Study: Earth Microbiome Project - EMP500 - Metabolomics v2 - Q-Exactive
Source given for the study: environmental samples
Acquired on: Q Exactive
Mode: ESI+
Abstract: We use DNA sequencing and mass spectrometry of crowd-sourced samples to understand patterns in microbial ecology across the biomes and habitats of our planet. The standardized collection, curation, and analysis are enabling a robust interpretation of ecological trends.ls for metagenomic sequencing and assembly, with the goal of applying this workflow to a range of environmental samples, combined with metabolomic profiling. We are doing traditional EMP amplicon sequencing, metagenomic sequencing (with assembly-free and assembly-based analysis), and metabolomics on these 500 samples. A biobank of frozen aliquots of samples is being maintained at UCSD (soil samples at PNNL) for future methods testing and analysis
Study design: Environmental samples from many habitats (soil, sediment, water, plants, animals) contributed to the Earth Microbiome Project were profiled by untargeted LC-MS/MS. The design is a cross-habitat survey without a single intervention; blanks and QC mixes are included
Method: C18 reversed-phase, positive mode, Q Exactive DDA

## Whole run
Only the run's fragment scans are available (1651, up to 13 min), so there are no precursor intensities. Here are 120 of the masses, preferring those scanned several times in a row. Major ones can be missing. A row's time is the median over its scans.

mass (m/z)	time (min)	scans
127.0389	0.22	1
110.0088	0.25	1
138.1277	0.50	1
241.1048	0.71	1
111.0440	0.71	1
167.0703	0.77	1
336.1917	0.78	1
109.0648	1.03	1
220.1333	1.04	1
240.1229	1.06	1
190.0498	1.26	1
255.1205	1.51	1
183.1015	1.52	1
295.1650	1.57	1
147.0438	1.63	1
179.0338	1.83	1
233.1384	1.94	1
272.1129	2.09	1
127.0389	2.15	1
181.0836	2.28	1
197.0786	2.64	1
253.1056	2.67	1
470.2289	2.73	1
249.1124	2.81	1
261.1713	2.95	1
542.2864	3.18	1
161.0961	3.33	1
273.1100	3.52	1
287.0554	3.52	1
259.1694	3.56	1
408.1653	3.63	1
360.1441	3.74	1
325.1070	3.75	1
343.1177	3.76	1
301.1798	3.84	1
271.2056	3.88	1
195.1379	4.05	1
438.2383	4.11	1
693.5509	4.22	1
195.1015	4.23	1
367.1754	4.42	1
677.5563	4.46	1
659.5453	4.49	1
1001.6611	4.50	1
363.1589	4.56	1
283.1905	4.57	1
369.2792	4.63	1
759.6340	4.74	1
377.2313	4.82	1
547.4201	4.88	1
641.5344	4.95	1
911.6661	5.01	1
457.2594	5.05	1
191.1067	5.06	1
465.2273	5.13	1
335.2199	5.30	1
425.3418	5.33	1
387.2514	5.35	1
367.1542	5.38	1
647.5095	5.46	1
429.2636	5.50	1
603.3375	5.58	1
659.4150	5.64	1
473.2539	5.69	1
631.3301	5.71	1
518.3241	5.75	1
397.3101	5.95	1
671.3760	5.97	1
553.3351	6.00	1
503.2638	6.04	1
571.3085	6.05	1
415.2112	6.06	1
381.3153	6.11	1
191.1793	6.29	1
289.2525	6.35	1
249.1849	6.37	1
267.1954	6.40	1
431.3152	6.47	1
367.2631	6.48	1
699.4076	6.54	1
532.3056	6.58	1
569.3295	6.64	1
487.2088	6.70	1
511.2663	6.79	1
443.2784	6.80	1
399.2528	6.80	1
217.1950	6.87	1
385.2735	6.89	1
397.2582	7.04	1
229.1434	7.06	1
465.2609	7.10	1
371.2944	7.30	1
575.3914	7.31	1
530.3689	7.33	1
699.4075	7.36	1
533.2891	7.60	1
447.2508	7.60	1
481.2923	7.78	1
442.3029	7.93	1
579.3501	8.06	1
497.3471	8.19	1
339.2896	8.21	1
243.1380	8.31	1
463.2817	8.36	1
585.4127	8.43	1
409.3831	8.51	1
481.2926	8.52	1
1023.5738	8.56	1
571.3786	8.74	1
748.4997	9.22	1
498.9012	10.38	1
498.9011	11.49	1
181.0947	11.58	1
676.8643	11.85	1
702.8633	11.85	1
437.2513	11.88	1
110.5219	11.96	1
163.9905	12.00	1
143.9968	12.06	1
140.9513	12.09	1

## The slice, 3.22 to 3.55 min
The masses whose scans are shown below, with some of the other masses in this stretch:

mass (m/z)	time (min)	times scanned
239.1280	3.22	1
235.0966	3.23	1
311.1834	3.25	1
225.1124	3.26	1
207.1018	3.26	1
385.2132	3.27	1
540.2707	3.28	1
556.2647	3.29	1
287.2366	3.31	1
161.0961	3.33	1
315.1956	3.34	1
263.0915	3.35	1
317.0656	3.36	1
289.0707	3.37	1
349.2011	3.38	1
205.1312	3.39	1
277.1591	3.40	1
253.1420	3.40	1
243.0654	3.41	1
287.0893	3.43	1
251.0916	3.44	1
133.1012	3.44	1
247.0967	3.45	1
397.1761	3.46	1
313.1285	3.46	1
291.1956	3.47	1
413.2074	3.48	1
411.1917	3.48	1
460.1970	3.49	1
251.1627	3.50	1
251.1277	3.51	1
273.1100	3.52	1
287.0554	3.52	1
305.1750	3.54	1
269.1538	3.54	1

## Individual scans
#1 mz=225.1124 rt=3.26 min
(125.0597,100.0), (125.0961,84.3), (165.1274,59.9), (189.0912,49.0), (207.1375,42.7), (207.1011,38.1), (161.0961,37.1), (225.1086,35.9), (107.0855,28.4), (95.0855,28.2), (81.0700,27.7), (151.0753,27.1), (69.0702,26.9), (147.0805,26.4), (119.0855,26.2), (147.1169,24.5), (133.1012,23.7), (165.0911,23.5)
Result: Ion C12H17O4+, likely [M+H]+ of C12H16O4; structure open. Estimated probability 0.86.
Peak formulas, by exact mass: 69.0702 C5H9+; 81.0700 C6H9+; 95.0855 C7H11+; 107.0855 C8H11+; 119.0855 C9H11+; 125.0597 C7H9O2+; 125.0961 C8H13O+; 147.0805 C10H11O+ (loss of C2H6O3); 147.1169 C11H15+ (loss of CH2O4); 151.0753 C9H11O2+ (loss of C3H6O2); 161.0961 C11H13O+ (loss of CH2O2 + H2O); 165.0911 C10H13O2+ (loss of C2H4O2); 189.0912 C12H13O2+ (loss of 2 H2O); 207.1011 C12H15O3+ (loss of H2O)

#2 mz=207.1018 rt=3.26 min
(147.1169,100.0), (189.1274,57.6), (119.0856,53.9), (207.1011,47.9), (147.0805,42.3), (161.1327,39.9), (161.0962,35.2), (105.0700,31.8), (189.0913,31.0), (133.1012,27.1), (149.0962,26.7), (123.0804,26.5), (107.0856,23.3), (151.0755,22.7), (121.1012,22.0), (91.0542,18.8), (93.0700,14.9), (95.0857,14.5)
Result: Elutes with scan 1, and together they fit one molecule, C12H16O4, as [M+H]+ there and [M+H-H2O]+ here. The ion is then C12H15O3+.
Peak formulas, by exact mass: 91.0542 C7H7+; 93.0700 C7H9+; 95.0857 C7H11+; 105.0700 C8H9+; 107.0856 C8H11+; 119.0856 C9H11+ (loss of C3H4O3); 123.0804 C8H11O+ (loss of C4H4O2); 147.0805 C10H11O+ (loss of C2H4O2); 149.0962 C10H13O+ (loss of C2H2O2); 151.0755 C9H11O2+ (loss of C3H4O); 161.0962 C11H13O+ (loss of CH2O2); 189.0913 C12H13O2+ (loss of H2O); 207.1011 C12H15O3+ precursor

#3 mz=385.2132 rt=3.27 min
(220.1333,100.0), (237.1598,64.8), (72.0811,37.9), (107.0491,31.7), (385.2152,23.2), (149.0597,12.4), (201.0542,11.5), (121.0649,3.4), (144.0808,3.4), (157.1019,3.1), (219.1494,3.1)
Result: Composition C22H29N2O4+; not identified further. Estimated probability 0.98.
Peak formulas, by exact mass: 72.0811 C4H10N+; 107.0491 C7H7O+; 149.0597 C9H9O2+; 201.0542 C12H9O3+; 220.1333 C13H18NO2+; 237.1598 C13H21N2O2+; 385.2152 C22H29N2O4+ precursor

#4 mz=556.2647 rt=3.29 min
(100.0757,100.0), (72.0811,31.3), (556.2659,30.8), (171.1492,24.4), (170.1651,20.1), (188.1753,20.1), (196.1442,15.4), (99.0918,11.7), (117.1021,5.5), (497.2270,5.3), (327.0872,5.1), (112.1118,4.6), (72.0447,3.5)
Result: Fragments with one fitting formula: 171.1492 C9H19N2O+, 170.1651 C9H20N3+, 117.1021 C5H13N2O+, 100.0757 C5H10NO+, 99.0918 C5H11N2+, 72.0811 C4H10N+. Ranked ion formulas (unconfirmed): C29H38N3O8+, score 0.15. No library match.

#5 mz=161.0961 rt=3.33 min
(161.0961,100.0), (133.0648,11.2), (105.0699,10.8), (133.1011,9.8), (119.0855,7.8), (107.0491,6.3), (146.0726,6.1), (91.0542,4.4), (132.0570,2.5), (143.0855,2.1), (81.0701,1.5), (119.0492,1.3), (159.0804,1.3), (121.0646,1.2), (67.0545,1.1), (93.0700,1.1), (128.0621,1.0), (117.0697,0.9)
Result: Composition C11H13O+; not identified further. Estimated probability 1.00.
Peak formulas, by exact mass: 67.0545 C5H7+ (loss of C6H6O); 81.0701 C6H9+ (loss of C5H4O); 91.0542 C7H7+ (loss of C4H6O); 93.0700 C7H9+ (loss of C4H4O); 105.0699 C8H9+ (loss of C3H4O); 107.0491 C7H7O+ (loss of C4H6); 117.0697 C9H9+ (loss of C2H4O); 119.0492 C8H7O+ (loss of C3H6); 119.0855 C9H11+ (loss of C2H2O); 121.0646 C8H9O+ (loss of C3H4); 132.0570 C9H8O+•; 133.0648 C9H9O+ (loss of C2H4); 143.0855 C11H11+ (loss of H2O); 146.0726 C10H10O+•; 161.0961 C11H13O+ precursor

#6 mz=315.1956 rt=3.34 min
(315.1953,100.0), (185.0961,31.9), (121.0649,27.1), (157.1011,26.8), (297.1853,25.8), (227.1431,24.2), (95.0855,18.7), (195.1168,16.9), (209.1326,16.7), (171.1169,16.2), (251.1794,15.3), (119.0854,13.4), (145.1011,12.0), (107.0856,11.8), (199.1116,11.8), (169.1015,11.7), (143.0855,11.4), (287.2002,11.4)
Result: Composition C20H27O3+; not identified further. Estimated probability 1.00.
Peak formulas, by exact mass: 95.0855 C7H11+; 107.0856 C8H11+; 119.0854 C9H11+; 121.0649 C8H9O+; 143.0855 C11H11+; 157.1011 C12H13+; 169.1015 C13H13+; 171.1169 C13H15+; 185.0961 C13H13O+; 195.1168 C15H15+; 199.1116 C14H15O+; 209.1326 C16H17+; 227.1431 C16H19O+ (loss of C4H8O2); 251.1794 C19H23+ (loss of CH2O2 + H2O); 287.2002 C19H27O2+ (loss of CO); 297.1853 C20H25O2+ (loss of H2O); 315.1953 C20H27O3+ precursor

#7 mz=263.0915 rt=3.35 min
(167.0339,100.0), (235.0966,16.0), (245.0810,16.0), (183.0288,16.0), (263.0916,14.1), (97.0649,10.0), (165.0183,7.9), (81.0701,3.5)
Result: Composition C14H15O5+; not identified further. Estimated probability 0.99.
Peak formulas, by exact mass: 97.0649 C6H9O+; 165.0183 C8H5O4+ (loss of C6H10O); 167.0339 C8H7O4+ (loss of C6H8O); 183.0288 C8H7O5+ (loss of C6H8); 235.0966 C13H15O4+ (loss of CO); 245.0810 C14H13O4+ (loss of H2O); 263.0916 C14H15O5+ precursor

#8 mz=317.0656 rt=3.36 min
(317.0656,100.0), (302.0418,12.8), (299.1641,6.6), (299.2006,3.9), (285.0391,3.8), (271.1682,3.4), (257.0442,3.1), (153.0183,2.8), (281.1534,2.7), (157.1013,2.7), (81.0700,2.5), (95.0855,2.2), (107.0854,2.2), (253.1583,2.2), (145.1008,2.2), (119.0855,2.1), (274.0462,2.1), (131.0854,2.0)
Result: Composition C16H13O7+; not identified further.

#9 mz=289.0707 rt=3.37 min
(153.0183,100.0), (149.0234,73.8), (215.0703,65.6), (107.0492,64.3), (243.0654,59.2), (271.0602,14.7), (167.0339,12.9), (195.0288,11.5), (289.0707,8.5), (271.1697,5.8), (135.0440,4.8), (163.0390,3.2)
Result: [M+H]+, C15H12O6, O=C1c2c(O)cc(O)cc2OC(c2ccc(O)cc2)C1O, Dihydrokaempferol [level 2]. (Flavonoids).
Peak formulas, by exact mass: 107.0492 C7H7O+; 135.0440 C8H7O2+; 149.0234 C8H5O3+; 153.0183 C7H5O4+; 167.0339 C8H7O4+; 195.0288 C9H7O5+ from *C1Oc2cc(O)cc(O)c2C(=O)C1O; 215.0703 C13H11O3+ (loss of C2H2O3); 243.0654 C14H11O4+ (loss of CH2O2); 271.0602 C15H11O5+ (loss of H2O); 289.0707 C15H13O6+ precursor

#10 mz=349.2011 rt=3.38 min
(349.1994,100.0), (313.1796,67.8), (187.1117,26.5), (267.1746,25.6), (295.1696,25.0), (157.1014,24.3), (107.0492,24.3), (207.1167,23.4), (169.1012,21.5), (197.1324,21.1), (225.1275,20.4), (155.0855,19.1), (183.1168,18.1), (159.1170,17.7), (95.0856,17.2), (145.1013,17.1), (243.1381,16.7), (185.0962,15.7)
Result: Ion C20H29O5+, likely [M+H]+ of C20H28O5; structure open. Estimated probability 0.84.
Peak formulas, by exact mass: 95.0856 C7H11+; 107.0492 C7H7O+; 155.0855 C12H11+; 157.1014 C12H13+; 169.1012 C13H13+; 183.1168 C14H15+; 185.0962 C13H13O+; 187.1117 C13H15O+; 197.1324 C15H17+; 243.1381 C16H19O2+; 267.1746 C19H23O+; 295.1696 C20H23O2+ (loss of 3 H2O); 313.1796 C20H25O3+ (loss of 2 H2O); 349.1994 C20H29O5+ precursor
Candidates for C20H28O5 [M+H]+, with the chance of each: CC1C(O)CC23COC(=O)C2=CCCC3C1(C)CCC1COC(=O)C1 (0.22); CC(C)C1=C2C3=CC=C(CO)C(O)C(O)C3(C)CCC2(C)C(O)C1=O (0.05); none of these (0.73)

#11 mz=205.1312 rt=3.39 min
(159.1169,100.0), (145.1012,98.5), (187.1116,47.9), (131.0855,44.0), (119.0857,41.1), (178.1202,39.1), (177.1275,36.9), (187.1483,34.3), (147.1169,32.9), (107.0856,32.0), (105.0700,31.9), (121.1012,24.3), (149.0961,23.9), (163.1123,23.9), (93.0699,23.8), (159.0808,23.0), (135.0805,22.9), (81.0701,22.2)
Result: Tentative composition C10H18N2NaO+.

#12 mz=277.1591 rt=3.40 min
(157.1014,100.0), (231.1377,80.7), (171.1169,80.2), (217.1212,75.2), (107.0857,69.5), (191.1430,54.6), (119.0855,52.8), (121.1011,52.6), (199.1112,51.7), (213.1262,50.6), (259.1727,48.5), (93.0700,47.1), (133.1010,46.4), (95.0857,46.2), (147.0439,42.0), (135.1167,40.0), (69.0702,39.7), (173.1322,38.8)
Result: Precursor loses C6H6 to 199.1112. Fragments with one fitting formula: 171.1169 C13H15+, 157.1014 C12H13+, 119.0855 C9H11+, 107.0857 C8H11+, 95.0857 C7H11+, 93.0700 C7H9+, 69.0702 C5H9+. No confident formula. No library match.

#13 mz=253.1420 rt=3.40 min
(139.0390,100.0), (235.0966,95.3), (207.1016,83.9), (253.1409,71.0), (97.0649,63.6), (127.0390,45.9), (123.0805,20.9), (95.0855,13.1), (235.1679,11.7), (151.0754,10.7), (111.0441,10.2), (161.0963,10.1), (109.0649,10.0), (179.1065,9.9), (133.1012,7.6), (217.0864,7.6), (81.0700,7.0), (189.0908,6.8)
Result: Fragments with one fitting formula: 151.0754 C9H11O2+, 139.0390 C7H7O3+, 127.0390 C6H7O3+, 123.0805 C8H11O+, 111.0441 C6H7O2+, 109.0649 C7H9O+, 97.0649 C6H9O+, 95.0855 C7H11+, 81.0700 C6H9+. No confident formula. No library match.

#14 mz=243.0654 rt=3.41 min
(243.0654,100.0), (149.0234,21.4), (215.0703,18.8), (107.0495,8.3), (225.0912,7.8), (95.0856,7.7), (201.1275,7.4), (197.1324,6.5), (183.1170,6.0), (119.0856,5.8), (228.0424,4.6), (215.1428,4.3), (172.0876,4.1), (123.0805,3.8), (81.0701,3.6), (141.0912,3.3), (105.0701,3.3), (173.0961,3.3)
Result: Composition C14H11O4+; not identified further.

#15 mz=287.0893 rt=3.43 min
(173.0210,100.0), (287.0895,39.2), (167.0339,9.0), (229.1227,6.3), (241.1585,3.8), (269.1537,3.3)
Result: Tentative composition C14H16NaO5+. Estimated probability 0.73.
Peak formulas, by exact mass: 167.0339 C8H7O4+; 173.0210 C8H6NaO3+; 287.0895 C14H16NaO5+ precursor

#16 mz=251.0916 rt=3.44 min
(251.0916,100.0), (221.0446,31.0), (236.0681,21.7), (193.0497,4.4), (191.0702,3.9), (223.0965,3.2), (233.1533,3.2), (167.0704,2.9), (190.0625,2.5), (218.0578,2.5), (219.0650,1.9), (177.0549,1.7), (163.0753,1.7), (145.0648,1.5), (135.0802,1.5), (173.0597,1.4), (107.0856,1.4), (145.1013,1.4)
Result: Ion C13H15O5+, likely [M+H]+ of C13H14O5; structure open. Estimated probability 0.91.
Peak formulas, by exact mass: 107.0856 C8H11+; 135.0802 C9H11O+; 145.0648 C10H9O+; 163.0753 C10H11O2+ (loss of C3H4O3); 167.0704 C9H11O3+ (loss of C4H4O2); 173.0597 C11H9O2+ (loss of C2H6O3); 177.0549 C10H9O3+ (loss of C3H6O2); 191.0702 C11H11O3+ (loss of C2H4O2); 193.0497 C10H9O4+ (loss of C3H6O); 219.0650 C12H11O4+ (loss of CH4O); 221.0446 C11H9O5+ (loss of C2H6); 223.0965 C12H15O4+ (loss of CO); 236.0681 C12H12O5+•; 251.0916 C13H15O5+ precursor

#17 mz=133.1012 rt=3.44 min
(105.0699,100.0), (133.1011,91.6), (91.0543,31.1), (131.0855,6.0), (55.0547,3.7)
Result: Composition C10H13+; not identified further. Estimated probability 1.00.
Peak formulas, by exact mass: 91.0543 C7H7+ (loss of C3H6); 105.0699 C8H9+ (loss of C2H4)

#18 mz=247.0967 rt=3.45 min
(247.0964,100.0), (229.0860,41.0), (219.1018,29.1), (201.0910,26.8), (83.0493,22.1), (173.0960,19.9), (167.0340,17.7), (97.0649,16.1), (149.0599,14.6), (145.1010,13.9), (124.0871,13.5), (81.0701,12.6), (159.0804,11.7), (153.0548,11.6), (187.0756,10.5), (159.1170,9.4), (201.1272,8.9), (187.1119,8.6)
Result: Composition C14H15O4+; not identified further. Estimated probability 1.00.
Peak formulas, by exact mass: 81.0701 C6H9+; 83.0493 C5H7O+; 97.0649 C6H9O+; 149.0599 C9H9O2+ (loss of C5H6O2); 153.0548 C8H9O3+ (loss of C6H6O); 159.0804 C11H11O+ (loss of C3H4O3); 167.0340 C8H7O4+ (loss of C6H8); 173.0960 C12H13O+ (loss of C2H2O3); 187.0756 C12H11O2+ (loss of C2H4O2); 201.0910 C13H13O2+ (loss of CH2O2); 219.1018 C13H15O3+ (loss of CO); 229.0860 C14H13O3+ (loss of H2O); 247.0964 C14H15O4+ precursor

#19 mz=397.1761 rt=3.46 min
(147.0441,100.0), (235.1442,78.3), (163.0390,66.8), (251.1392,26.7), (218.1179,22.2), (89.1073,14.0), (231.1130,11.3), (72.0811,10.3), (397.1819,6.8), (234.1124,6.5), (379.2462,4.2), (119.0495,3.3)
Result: Likely O=C(C=Cc1ccc(O)cc1)NCCCCNC(=O)C=Cc1ccc(O)c(O)c1 (C22H24N2O5, [M+H]+). Estimated probability 0.75. Class: Cinnamic acids and derivatives.
Peak formulas, by exact mass: 72.0811 C4H10N+; 89.1073 C4H13N2+; 147.0441 C9H7O2+ coumaroyl acylium; 163.0390 C9H7O3+ caffeoyl acylium; 218.1179 C13H16NO2+ from *CCCCNC(=O)C=Cc1ccc(O)cc1; 231.1130 C13H15N2O2+; 234.1124 C13H16NO3+ from *CCCCNC(=O)C=Cc1ccc(O)c(O)c1; 235.1442 C13H19N2O2+ from *NCCCCNC(=O)C=Cc1ccc(O)cc1; 251.1392 C13H19N2O3+ from *NCCCCNC(=O)C=Cc1ccc(O)c(O)c1
Candidates for C22H24N2O5 [M+H]+, with the chance of each: O=C(C=Cc1ccc(O)cc1)NCCCCNC(=O)C=Cc1ccc(O)c(O)c1 (0.75); none of these (0.25)

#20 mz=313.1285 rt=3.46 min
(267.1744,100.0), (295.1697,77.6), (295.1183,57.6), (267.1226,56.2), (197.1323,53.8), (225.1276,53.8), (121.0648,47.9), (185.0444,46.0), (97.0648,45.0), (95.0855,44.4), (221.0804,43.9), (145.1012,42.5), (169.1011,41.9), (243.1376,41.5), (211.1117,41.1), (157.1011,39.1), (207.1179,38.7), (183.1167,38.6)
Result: Tentative composition C15H21O7+. Estimated probability 0.55.
Peak formulas, by exact mass: 95.0855 C7H11+; 97.0648 C6H9O+; 121.0648 C8H9O+; 157.1011 C12H13+; 169.1011 C13H13+; 183.1167 C14H15+; 185.0444 C8H9O5+; 221.0804 C12H13O4+ (loss of C3H8O3); 267.1226 C14H19O5+ (loss of CH2O2); 295.1183 C15H19O6+ (loss of H2O)
Candidates for C15H20O7 [M+H]+, with the chance of each: Neomajucin, CC1CCC2(O)C13CC(OC(=O)C3O)C1(O)C(=O)OCC12C (0.38); Deoxyanisatin, CC1CC(O)C2(O)C13CC(=O)OC(C3)C(C)(O)C21COC1=O (0.04); CC1CCC2(O)C13CC(OC(=O)C3O)C(C)(O)C21COC1=O (0.03); none of these (0.55)

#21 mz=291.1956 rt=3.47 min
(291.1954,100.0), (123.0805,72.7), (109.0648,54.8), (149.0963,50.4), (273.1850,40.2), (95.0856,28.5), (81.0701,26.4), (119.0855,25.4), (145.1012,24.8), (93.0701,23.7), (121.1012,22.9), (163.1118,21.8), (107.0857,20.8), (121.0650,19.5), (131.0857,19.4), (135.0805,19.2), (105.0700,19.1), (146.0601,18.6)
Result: Composition C18H27O3+; not identified further. Estimated probability 1.00.
Peak formulas, by exact mass: 81.0701 C6H9+; 93.0701 C7H9+; 95.0856 C7H11+; 105.0700 C8H9+; 107.0857 C8H11+; 109.0648 C7H9O+; 119.0855 C9H11+; 121.0650 C8H9O+; 123.0805 C8H11O+; 131.0857 C10H11+; 135.0805 C9H11O+; 149.0963 C10H13O+; 163.1118 C11H15O+; 273.1850 C18H25O2+ (loss of H2O); 291.1954 C18H27O3+ precursor

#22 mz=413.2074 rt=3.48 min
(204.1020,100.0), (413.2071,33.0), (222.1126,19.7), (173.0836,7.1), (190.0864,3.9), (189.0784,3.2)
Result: C23H28N2O5, [M+H]+: Reserpiline or an isomer (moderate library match). COC(=O)C1=COC(C)C2CN3CCc4c([nH]c5cc(OC)c(OC)cc45)C3CC12. Belongs to Alkaloids and derivatives / Yohimbine alkaloids.
Peak formulas, by exact mass: 190.0864 C11H12NO2+; 204.1020 C12H14NO2+; 222.1126 C12H16NO3+; 413.2071 C23H29N2O5+ precursor

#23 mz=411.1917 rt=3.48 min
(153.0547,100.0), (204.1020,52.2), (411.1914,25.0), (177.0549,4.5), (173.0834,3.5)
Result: Tentatively COC(=O)C1=COC(C)=C2CN3CCc4c([nH]c5cc(OC)c(OC)cc45)C3CC12 (C23H26N2O5, [M+H]+). Estimated probability 0.68.
Peak formulas, by exact mass: 153.0547 C8H9O3+; 177.0549 C10H9O3+; 204.1020 C12H14NO2+; 411.1914 C23H27N2O5+ precursor
Candidates for C23H26N2O5 [M+H]+, with the chance of each: COC(=O)C1=COC(C)=C2CN3CCc4c([nH]c5cc(OC)c(OC)cc45)C3CC12 (0.68); none of these (0.32)

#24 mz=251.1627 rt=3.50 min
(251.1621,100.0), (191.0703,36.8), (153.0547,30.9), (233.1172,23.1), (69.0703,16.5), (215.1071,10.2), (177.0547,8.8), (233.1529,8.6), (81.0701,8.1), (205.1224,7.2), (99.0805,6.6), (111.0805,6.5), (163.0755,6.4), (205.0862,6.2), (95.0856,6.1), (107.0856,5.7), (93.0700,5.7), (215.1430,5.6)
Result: Precursor loses H2O to 233.1529. Fragments with one fitting formula: 153.0547 C8H9O3+, 111.0805 C7H11O+, 107.0856 C8H11+, 99.0805 C6H11O+, 95.0856 C7H11+, 93.0700 C7H9+, 81.0701 C6H9+, 69.0703 C5H9+. No confident formula. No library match.

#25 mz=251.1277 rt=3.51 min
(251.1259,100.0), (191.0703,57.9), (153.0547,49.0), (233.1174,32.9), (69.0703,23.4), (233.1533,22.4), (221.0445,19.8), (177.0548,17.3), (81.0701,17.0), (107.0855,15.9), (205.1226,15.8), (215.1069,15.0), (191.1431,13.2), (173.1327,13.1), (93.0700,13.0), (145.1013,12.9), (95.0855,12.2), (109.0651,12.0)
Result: Ion C14H19O4+, likely [M+H]+ of C14H18O4; structure open. Estimated probability 0.72.
Peak formulas, by exact mass: 69.0703 C5H9+; 81.0701 C6H9+; 93.0700 C7H9+; 95.0855 C7H11+; 107.0855 C8H11+; 109.0651 C7H9O+; 153.0547 C8H9O3+ (loss of C6H10O); 173.1327 C13H17+ (loss of CH2O4); 177.0548 C10H9O3+ (loss of C4H10O); 191.0703 C11H11O3+ (loss of C3H8O); 205.1226 C13H17O2+ (loss of CH2O2); 215.1069 C14H15O2+ (loss of 2 H2O); 233.1174 C14H17O3+ (loss of H2O); 251.1259 C14H19O4+ precursor
Candidates for C14H18O4 [M+H]+, with the chance of each: CC=CCCC(=O)C1=CC(C)(O)C(=O)C(C)=C1O (0.08); COC1=C(CO)C(=O)C(CC=C(C)C)=C(C)C1=O (0.03); none of these (0.89)

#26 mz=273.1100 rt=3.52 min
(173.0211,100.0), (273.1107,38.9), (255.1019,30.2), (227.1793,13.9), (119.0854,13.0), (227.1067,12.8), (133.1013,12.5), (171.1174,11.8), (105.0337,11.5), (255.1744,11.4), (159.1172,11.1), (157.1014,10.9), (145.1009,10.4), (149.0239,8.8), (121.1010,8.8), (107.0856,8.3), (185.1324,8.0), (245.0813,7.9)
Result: Comes out with scan 25, and the two masses fit one molecule, C14H18O4, as [M+H]+ there and [M+Na]+ here. So this ion is probably C14H18NaO4+.
Peak formulas, by exact mass: 105.0337 C7H5O+; 107.0856 C8H11+; 119.0854 C9H11+; 149.0239 C8H5O3+; 157.1014 C12H13+; 171.1174 C13H15+; 173.0211 C8H6NaO3+; 273.1107 C14H18NaO4+ precursor

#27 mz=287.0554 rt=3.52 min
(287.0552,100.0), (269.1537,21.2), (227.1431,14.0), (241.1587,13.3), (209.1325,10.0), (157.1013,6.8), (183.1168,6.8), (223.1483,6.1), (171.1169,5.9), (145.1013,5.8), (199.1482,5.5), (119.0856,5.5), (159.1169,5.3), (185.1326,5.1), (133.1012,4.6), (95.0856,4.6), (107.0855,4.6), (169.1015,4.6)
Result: No confident formula. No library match.

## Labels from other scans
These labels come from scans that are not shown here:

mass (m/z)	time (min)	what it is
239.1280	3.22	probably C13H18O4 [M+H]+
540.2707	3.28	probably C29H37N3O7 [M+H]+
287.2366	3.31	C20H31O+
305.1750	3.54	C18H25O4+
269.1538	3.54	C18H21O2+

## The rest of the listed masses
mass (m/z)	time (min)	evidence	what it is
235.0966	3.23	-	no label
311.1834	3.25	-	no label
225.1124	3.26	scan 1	probably C12H16O4 [M+H]+
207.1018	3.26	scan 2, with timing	probably [M+H-H2O]+ of the molecule that gives 225.1124 (C12H16O4)
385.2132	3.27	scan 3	C22H29N2O4+
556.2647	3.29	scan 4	no label
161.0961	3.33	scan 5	C11H13O+
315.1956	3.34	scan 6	C20H27O3+
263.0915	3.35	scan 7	C14H15O5+
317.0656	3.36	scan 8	probably C16H13O7+
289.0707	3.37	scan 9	putatively Dihydrokaempferol, C15H12O6 [M+H]+
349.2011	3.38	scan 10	probably C20H28O5 [M+H]+
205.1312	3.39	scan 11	tentatively C10H18N2NaO+
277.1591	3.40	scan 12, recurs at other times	no label (perhaps background, or a peak's tail)
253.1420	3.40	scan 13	no label
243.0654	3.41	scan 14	probably C14H11O4+
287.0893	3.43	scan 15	tentatively C14H16NaO5+
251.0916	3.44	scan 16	probably C13H14O5 [M+H]+
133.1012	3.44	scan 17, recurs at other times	C10H13+ (perhaps background, or a peak's tail)
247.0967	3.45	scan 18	C14H15O4+
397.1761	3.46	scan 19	likely O=C(C=Cc1ccc(O)cc1)NCCCCNC(=O)C=Cc1ccc(O)c(O)c1, C22H24N2O5 [M+H]+
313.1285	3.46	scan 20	tentatively C15H21O7+
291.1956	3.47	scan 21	C18H27O3+
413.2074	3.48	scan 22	tentatively Reserpiline or an isomer, C23H28N2O5 [M+H]+
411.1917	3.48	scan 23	tentatively COC(=O)C1=COC(C)=C2CN3CCc4c([nH]c5cc(OC)c(OC)cc45)C3CC12, C23H26N2O5 [M+H]+
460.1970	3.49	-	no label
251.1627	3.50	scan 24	no label
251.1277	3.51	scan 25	probably C14H18O4 [M+H]+
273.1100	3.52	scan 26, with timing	probably [M+Na]+ of the molecule that gives 251.1277 (C14H18O4)
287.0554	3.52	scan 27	no label

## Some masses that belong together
- At 3.26 min, 2 masses probably come from one molecule, C12H16O4: 225.1124 [M+H]+ and 207.1018 [M+H-H2O]+.
- At 3.51 min, 2 masses probably come from one molecule, C14H18O4: 251.1277 [M+H]+ and 273.1100 [M+Na]+.